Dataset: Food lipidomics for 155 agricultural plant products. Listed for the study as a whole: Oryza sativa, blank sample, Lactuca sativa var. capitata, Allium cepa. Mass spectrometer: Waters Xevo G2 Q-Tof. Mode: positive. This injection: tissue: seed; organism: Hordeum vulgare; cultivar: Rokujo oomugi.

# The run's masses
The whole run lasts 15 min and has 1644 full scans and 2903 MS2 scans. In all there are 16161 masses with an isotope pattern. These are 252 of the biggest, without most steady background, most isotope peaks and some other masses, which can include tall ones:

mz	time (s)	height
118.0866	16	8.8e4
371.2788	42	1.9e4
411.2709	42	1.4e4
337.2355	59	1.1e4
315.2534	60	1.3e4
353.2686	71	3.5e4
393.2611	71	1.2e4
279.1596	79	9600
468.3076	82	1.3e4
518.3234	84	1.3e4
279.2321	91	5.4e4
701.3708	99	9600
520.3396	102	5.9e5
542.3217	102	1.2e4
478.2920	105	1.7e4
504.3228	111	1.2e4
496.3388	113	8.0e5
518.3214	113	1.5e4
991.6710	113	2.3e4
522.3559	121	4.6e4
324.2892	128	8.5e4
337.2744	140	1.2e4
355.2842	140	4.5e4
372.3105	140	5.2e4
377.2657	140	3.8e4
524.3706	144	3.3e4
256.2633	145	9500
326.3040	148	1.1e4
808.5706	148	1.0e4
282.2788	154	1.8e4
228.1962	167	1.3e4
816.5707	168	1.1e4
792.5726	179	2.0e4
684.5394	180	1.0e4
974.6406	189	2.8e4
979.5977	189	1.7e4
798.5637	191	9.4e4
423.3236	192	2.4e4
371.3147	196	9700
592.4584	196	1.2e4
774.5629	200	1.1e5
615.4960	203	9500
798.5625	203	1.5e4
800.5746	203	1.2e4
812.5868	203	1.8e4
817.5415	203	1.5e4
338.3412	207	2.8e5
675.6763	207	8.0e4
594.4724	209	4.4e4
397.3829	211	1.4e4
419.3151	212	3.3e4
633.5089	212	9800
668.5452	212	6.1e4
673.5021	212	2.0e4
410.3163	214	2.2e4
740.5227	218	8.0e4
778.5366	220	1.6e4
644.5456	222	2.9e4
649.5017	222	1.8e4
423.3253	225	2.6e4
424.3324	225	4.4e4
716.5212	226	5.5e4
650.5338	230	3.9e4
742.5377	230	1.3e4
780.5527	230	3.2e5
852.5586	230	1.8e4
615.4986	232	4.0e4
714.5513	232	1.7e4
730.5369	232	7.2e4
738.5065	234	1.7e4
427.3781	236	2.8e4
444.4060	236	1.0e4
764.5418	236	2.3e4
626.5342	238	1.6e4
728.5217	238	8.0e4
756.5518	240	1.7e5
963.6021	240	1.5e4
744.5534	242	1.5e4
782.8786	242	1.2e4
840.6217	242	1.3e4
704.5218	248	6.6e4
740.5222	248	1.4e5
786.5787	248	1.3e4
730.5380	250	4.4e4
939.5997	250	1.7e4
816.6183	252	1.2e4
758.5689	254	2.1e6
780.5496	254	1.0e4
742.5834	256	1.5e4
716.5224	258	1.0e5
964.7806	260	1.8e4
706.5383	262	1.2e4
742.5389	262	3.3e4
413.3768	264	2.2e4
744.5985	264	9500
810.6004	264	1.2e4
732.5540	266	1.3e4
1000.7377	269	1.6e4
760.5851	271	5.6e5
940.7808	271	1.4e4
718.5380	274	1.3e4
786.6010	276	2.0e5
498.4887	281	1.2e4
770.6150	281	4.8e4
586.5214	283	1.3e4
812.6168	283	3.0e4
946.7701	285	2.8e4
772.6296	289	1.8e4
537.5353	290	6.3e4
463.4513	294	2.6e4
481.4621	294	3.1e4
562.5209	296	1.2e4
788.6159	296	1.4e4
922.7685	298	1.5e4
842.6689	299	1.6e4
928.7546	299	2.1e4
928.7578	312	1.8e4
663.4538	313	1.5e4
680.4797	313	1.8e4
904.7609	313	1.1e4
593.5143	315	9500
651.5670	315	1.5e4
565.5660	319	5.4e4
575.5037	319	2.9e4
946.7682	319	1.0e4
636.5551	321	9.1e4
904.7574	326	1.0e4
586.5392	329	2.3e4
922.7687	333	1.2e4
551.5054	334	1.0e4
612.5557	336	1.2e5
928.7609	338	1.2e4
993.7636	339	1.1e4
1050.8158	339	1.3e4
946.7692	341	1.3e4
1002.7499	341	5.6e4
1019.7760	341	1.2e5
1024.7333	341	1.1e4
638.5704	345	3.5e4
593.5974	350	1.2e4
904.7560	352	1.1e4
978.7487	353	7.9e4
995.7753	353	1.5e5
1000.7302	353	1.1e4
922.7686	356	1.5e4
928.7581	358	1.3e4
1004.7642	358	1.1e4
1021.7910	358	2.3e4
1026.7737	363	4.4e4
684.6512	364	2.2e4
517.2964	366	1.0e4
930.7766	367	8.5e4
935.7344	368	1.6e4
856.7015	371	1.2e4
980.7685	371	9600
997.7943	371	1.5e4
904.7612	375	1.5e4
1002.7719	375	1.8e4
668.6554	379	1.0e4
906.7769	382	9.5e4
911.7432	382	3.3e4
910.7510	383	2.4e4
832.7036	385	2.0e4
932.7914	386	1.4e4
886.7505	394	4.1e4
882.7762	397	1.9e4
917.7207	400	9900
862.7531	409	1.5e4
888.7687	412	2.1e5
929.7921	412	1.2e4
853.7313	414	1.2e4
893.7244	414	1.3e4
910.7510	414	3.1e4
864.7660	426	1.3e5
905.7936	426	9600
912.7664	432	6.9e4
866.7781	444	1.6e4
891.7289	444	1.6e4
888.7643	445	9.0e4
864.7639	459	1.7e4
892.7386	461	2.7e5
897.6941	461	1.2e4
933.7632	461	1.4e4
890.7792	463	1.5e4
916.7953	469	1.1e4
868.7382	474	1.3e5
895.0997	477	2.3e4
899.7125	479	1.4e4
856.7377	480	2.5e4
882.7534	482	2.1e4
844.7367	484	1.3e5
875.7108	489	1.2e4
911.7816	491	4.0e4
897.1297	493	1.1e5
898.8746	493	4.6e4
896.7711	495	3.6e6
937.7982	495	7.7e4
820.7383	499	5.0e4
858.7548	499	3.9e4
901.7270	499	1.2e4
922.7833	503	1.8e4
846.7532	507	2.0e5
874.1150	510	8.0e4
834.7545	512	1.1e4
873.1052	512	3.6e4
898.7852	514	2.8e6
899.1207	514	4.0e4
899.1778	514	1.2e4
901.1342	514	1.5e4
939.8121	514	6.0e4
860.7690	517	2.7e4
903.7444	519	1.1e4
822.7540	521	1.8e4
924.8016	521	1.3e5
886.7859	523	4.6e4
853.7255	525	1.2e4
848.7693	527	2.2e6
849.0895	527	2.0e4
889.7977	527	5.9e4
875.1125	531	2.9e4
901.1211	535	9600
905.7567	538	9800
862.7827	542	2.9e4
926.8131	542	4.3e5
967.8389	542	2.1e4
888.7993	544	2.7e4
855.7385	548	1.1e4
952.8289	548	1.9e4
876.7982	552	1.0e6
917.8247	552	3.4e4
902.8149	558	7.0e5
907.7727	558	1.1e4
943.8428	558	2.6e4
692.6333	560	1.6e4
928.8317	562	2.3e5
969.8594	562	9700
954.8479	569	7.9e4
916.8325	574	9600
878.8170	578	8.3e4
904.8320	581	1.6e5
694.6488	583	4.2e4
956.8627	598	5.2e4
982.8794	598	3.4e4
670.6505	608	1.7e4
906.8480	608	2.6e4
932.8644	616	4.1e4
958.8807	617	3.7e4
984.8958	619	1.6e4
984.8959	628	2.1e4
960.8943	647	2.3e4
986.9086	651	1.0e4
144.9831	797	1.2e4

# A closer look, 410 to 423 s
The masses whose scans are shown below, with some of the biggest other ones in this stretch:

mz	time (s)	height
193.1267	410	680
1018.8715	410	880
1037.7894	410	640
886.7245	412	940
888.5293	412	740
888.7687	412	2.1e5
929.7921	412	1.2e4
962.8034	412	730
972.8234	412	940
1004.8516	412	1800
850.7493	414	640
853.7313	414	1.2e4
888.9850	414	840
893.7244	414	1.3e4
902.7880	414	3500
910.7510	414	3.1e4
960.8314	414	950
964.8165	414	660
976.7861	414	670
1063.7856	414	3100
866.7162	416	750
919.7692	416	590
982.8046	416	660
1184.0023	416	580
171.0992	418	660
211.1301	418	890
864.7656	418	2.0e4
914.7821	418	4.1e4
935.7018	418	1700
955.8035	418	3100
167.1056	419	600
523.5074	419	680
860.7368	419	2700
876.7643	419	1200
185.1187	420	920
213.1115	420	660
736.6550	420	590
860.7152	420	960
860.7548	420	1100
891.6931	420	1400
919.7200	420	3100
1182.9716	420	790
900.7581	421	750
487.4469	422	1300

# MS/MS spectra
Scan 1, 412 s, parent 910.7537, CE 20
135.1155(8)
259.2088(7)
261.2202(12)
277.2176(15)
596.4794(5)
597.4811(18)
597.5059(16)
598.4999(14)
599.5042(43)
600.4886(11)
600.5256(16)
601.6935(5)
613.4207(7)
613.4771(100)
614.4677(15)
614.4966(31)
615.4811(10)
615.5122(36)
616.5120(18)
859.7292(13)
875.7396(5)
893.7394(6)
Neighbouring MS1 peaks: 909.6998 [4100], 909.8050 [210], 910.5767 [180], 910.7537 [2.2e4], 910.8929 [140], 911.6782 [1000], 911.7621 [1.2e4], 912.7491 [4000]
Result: The ion is C57H100NO7+. A better scan would help confirm this. Confidence 0.92.
Fragment ions:
616.5120 C35H70NO7+
614.4966 C35H68NO7+
600.4886 C34H66NO7+
599.5042 C39H67O4+
598.4999 C35H68NO6+
597.5059 C36H69O6+
277.2176 C18H29O2+
261.2202 C18H29O+
135.1155 C10H15+

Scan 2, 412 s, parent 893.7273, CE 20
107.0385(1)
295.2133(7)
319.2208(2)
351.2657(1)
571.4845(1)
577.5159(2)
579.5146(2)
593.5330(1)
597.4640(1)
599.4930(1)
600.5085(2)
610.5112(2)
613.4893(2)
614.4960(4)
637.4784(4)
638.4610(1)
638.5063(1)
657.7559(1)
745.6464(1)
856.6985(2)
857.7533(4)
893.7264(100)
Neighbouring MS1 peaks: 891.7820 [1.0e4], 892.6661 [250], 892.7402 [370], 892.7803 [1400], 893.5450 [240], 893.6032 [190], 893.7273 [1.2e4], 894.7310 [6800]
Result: Tentative composition C57H97O7+.
Fragment ions:
893.7264 C57H97O7+ precursor
745.6464 C51H85O3+
637.4784 C41H65O5+
599.4930 C35H67O7+
593.5330 C41H69O2+
579.5146 C40H67O2+
577.5159 C37H69O4+
571.4845 C41H63O+
351.2657 C25H35O+
295.2133 C14H31O6+

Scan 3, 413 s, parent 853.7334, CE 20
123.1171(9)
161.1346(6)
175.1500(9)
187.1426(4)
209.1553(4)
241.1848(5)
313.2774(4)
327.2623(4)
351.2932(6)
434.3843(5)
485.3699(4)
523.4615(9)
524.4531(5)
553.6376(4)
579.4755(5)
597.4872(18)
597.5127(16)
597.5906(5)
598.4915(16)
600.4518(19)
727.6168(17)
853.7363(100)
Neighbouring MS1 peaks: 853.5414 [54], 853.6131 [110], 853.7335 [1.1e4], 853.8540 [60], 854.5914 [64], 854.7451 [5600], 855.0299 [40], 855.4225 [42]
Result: Tentative composition C55H97O6+. A better scan would help confirm this.

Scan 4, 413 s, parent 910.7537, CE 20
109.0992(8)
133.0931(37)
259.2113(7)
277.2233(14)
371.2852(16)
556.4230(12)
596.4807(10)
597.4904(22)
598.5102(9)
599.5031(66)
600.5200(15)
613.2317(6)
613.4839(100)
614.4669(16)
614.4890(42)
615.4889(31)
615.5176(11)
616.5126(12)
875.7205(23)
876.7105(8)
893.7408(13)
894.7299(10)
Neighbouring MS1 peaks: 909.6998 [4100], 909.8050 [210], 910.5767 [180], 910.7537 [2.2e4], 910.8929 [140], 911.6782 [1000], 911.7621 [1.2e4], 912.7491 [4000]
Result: Tentative composition C55H101NNaO7+. Another ion of the same compound would help confirm this. Confidence 0.82.
Fragment ions:
616.5126 C35H70NO7+
615.5176 C36H71O7+
600.5200 C35H70NO6+

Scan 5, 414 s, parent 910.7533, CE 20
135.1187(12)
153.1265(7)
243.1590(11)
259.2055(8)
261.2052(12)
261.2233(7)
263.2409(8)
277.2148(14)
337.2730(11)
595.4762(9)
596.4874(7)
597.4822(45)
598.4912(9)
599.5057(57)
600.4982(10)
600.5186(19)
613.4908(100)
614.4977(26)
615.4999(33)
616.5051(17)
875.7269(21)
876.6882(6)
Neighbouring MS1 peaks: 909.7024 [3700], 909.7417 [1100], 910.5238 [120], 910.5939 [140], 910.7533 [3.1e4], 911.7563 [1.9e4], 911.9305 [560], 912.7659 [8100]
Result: Tentative composition C55H101NNaO7+. Another ion of the same compound would help confirm this. Confidence 0.80.
Fragment ions:
600.5186 C35H70NO6+
597.4822 C37H66NaO4+
261.2233 C18H29O+
261.2052 C14H29O4+
243.1590 C13H23O4+
153.1265 C10H17O+

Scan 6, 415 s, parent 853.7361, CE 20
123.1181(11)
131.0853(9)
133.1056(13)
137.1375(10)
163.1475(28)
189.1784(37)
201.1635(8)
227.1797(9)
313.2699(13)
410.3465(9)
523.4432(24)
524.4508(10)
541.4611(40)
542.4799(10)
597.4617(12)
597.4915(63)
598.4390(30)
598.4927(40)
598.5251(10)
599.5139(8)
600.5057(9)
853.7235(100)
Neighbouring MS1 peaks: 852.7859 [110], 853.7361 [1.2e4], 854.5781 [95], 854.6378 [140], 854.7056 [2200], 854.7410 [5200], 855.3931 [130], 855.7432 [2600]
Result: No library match. No confident formula. Low-mass fragments fit 131.0853 C10H11+, 123.1181 C9H15+.

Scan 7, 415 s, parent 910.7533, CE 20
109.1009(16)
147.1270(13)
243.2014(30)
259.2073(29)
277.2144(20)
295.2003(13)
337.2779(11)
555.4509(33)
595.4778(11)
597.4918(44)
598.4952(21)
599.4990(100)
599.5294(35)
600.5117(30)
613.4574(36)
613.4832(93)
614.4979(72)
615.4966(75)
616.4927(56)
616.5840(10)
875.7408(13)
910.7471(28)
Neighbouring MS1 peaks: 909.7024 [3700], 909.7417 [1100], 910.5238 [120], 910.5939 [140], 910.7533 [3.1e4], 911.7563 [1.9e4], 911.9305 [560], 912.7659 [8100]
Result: Tentative composition C57H100NO7+. Confidence 0.77.
Fragment ions:
910.7471 C57H100NO7+ precursor
616.4927 C38H66NO5+
615.4966 C39H67O5+
614.4979 C35H68NO7+
613.4832 C39H65O5+
599.4990 C39H67O4+
597.4918 C39H65O4+
277.2144 C18H29O2+
259.2073 C18H27O+
109.1009 C8H13+

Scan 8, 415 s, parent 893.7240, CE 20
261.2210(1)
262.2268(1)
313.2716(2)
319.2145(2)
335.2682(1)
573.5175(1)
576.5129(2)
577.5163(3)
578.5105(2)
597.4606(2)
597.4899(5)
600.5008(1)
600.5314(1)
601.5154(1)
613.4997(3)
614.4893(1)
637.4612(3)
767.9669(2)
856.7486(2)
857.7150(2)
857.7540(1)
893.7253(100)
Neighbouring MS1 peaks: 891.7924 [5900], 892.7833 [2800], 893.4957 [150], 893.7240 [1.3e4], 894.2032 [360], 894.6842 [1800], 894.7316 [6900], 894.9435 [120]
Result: Tentative composition C57H97O7+. Another ion of the same compound would help confirm this.

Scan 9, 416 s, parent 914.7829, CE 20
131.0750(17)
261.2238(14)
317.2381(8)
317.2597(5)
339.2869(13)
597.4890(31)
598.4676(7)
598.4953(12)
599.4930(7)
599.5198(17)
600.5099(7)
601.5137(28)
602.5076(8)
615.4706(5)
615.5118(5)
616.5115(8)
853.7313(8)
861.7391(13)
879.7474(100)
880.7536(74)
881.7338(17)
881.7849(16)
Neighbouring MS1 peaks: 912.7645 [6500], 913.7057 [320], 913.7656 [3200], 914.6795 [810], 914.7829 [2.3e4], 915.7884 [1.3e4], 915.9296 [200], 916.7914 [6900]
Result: Tentative composition C57H104NO7+.
Fragment ions:
879.7474 C57H99O6+
861.7391 C57H97O5+
853.7313 C55H97O6+
616.5115 C35H70NO7+
599.5198 C36H71O6+
598.4676 C34H64NO7+
597.4890 C39H65O4+
339.2869 C21H39O3+

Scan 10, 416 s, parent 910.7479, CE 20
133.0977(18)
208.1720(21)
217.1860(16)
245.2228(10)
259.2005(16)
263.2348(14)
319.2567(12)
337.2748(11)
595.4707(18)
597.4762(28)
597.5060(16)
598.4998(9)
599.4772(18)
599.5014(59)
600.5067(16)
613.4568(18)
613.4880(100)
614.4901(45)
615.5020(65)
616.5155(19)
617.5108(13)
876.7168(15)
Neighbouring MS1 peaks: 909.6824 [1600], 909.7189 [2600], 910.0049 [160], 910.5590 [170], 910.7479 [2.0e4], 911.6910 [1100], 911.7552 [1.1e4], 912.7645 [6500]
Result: The ion is C57H100NO7+. Confidence 1.00. Class: Glycerolipids.
Fragment ions:
617.5108 C39H69O5+
616.5155 C35H70NO7+
615.5020 C39H67O5+
613.4880 C39H65O5+
599.5014 C39H67O4+
598.4998 C35H68NO6+
597.5060 C36H69O6+
595.4707 C39H63O4+
337.2748 C21H37O3+
263.2348 C18H31O+

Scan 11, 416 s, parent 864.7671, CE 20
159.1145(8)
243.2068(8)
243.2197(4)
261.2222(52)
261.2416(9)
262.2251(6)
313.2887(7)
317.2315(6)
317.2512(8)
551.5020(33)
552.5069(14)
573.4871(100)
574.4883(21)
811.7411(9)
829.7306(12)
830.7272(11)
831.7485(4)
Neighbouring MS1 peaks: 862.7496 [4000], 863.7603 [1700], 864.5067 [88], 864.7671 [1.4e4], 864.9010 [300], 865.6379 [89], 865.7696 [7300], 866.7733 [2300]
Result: The ion is C53H102NO7+. Confidence 0.97. Class: Glycerolipids.
Fragment ions:
830.7272 C52H96NO6+
829.7306 C53H97O6+
811.7411 C50H99O7+
551.5020 C35H67O4+
317.2315 C17H33O5+
313.2887 C23H37+
261.2416 C15H33O3+
261.2222 C18H29O+

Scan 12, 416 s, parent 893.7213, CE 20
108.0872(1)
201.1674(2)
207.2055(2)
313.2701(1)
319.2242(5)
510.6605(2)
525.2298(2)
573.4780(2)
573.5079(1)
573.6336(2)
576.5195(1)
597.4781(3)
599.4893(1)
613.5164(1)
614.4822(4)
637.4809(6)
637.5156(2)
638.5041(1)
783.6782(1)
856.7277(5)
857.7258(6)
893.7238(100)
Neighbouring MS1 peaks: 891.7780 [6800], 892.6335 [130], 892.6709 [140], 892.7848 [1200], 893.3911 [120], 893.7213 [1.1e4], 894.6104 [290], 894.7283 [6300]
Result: The ion is C57H97O7+. Another ion of the same compound would help confirm this.

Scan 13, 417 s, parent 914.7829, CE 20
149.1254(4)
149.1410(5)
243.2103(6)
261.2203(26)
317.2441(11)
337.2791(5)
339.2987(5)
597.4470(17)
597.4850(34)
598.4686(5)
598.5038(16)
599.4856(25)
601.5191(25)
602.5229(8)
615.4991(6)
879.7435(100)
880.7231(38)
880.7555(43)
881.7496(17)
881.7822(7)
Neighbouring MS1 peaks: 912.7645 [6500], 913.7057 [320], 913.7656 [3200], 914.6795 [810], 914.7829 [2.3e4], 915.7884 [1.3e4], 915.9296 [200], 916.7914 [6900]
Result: Tentative composition C57H104NO7+.
Fragment ions:
879.7435 C57H99O6+
615.4991 C39H67O5+
601.5191 C39H69O4+
599.4856 C35H67O7+
598.5038 C35H68NO6+
598.4686 C34H64NO7+
597.4850 C39H65O4+
261.2203 C18H29O+
243.2103 C18H27+

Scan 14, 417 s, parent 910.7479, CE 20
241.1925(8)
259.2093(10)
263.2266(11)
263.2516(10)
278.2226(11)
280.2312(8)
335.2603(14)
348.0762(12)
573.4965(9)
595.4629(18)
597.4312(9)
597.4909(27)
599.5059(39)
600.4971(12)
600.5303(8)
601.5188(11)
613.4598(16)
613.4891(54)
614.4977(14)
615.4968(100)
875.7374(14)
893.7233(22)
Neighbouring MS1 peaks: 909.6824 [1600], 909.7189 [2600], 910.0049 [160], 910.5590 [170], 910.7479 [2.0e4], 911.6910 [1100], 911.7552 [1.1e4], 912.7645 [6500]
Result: The ion is C57H100NO7+. Confidence 0.96. Class: Glycerolipids.
Fragment ions:
893.7233 C57H97O7+
615.4968 C39H67O5+
614.4977 C35H68NO7+
601.5188 C39H69O4+
600.4971 C38H66NO4+
599.5059 C39H67O4+
597.4909 C39H65O4+

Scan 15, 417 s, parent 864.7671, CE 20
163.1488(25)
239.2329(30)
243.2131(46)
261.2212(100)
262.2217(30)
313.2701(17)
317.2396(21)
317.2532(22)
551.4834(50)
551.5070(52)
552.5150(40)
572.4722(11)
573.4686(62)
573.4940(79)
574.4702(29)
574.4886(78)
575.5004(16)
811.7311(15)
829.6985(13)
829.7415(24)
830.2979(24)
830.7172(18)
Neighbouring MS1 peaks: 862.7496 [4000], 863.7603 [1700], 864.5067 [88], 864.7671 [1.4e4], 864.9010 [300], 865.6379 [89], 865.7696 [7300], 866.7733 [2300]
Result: Tentative composition C53H102NO7+. A better scan would help confirm this. Confidence 0.76.
Fragment ions:
830.7172 C52H96NO6+
573.4686 C33H65O7+
551.5070 C35H67O4+
261.2212 C18H29O+
163.1488 C12H19+

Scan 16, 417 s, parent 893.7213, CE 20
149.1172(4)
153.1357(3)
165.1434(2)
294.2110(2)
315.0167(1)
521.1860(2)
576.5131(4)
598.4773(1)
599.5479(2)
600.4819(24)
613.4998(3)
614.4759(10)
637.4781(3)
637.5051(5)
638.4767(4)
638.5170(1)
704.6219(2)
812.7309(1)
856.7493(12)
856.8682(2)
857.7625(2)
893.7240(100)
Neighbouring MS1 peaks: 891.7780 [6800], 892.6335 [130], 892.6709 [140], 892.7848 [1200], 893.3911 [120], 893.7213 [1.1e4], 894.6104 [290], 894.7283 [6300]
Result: Elutes with scan 14, which has this ion among its fragments, so it may be a piece broken off in the ion source. From this scan alone: The ion is C57H97O7+. Another ion of the same compound would help confirm this.

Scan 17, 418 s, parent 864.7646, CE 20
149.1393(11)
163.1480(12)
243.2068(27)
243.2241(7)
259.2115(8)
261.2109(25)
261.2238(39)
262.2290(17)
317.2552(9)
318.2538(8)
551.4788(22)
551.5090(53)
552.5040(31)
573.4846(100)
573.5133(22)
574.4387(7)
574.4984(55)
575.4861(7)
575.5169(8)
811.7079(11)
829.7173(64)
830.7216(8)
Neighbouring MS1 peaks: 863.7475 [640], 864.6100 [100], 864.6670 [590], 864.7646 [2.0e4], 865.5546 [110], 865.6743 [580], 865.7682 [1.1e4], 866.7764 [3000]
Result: Tentative composition C53H102NO7+.

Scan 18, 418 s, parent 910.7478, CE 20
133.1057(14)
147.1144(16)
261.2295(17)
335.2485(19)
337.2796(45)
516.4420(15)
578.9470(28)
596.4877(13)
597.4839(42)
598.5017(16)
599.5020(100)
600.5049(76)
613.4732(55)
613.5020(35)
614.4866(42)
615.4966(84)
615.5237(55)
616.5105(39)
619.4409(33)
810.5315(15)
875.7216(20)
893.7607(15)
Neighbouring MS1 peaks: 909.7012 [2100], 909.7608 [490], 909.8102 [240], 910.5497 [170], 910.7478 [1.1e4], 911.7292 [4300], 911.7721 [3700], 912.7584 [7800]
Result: The ion is C57H100NO7+. Confidence 0.98. Class: Glycerolipids.
Fragment ions:
616.5105 C35H70NO7+
615.4966 C39H67O5+
613.5020 C36H69O7+
599.5020 C39H67O4+
598.5017 C35H68NO6+
597.4839 C39H65O4+
596.4877 C35H66NO6+
516.4420 C33H58NO3+

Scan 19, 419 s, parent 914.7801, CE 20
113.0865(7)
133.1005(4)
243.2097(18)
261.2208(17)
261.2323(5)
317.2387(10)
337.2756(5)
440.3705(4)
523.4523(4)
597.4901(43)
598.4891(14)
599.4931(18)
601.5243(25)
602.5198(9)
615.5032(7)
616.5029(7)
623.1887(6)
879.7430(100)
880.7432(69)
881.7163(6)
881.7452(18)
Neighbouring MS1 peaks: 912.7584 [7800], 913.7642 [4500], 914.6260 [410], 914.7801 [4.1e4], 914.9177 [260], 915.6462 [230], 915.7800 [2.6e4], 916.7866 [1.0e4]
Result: The ion is C57H104NO7+. Confidence 0.98. Class: Glycerolipids.
Fragment ions:
880.7432 C56H98NO6+
879.7430 C57H99O6+
615.5032 C39H67O5+
601.5243 C39H69O4+
597.4901 C39H65O4+
523.4523 C36H59O2+
440.3705 C26H50NO4+
337.2756 C21H37O3+
261.2208 C18H29O+
243.2097 C18H27+
133.1005 C10H13+

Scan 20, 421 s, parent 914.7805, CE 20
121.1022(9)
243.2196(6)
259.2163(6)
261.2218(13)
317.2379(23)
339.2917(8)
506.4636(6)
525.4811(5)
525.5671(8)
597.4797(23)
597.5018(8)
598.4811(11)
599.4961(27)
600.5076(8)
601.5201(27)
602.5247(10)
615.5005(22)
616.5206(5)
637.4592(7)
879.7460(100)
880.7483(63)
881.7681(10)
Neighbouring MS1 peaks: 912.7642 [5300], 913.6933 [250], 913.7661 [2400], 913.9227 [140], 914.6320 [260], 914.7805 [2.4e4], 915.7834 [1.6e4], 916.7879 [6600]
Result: The ion is C57H104NO7+. Confidence 0.98. Class: Glycerolipids.
Fragment ions:
879.7460 C57H99O6+
615.5005 C39H67O5+
601.5201 C39H69O4+
261.2218 C18H29O+
121.1022 C9H13+

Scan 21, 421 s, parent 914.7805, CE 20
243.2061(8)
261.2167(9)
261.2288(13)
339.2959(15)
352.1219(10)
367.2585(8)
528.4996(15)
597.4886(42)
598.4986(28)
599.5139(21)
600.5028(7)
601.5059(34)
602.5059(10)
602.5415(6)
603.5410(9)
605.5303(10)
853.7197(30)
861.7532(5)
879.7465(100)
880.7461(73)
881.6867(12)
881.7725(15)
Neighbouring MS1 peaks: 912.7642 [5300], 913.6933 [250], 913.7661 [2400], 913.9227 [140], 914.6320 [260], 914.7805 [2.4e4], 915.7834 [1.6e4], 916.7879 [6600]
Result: The ion is C57H104NO7+. Confidence 0.91. Class: Glycerolipids.
Fragment ions:
880.7461 C56H98NO6+
879.7465 C57H99O6+
861.7532 C54H101O7+
605.5303 C35H73O7+
601.5059 C35H69O7+
597.4886 C39H65O4+
528.4996 C32H66NO4+

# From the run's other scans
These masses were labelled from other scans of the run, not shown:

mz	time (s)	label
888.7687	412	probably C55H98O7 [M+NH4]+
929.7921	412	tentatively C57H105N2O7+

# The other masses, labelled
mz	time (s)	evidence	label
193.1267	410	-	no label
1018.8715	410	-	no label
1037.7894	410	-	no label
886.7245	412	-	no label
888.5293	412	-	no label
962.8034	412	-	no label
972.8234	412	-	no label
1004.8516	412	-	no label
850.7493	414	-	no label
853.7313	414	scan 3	tentatively C55H97O6+
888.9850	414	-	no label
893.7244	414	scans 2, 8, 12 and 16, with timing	tentatively C57H97O7+, though it may just be [M+Na]+ of the molecule that gives 888.7687 (C55H98O7)
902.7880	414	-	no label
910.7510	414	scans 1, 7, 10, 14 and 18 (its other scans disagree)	probably C57H100NO7+
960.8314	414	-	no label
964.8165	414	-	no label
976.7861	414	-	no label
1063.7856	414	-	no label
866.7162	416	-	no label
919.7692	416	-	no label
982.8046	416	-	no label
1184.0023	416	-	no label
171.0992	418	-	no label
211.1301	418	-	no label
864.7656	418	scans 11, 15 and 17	C53H102NO7+
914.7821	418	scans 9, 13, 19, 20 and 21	tentatively C57H104NO7+
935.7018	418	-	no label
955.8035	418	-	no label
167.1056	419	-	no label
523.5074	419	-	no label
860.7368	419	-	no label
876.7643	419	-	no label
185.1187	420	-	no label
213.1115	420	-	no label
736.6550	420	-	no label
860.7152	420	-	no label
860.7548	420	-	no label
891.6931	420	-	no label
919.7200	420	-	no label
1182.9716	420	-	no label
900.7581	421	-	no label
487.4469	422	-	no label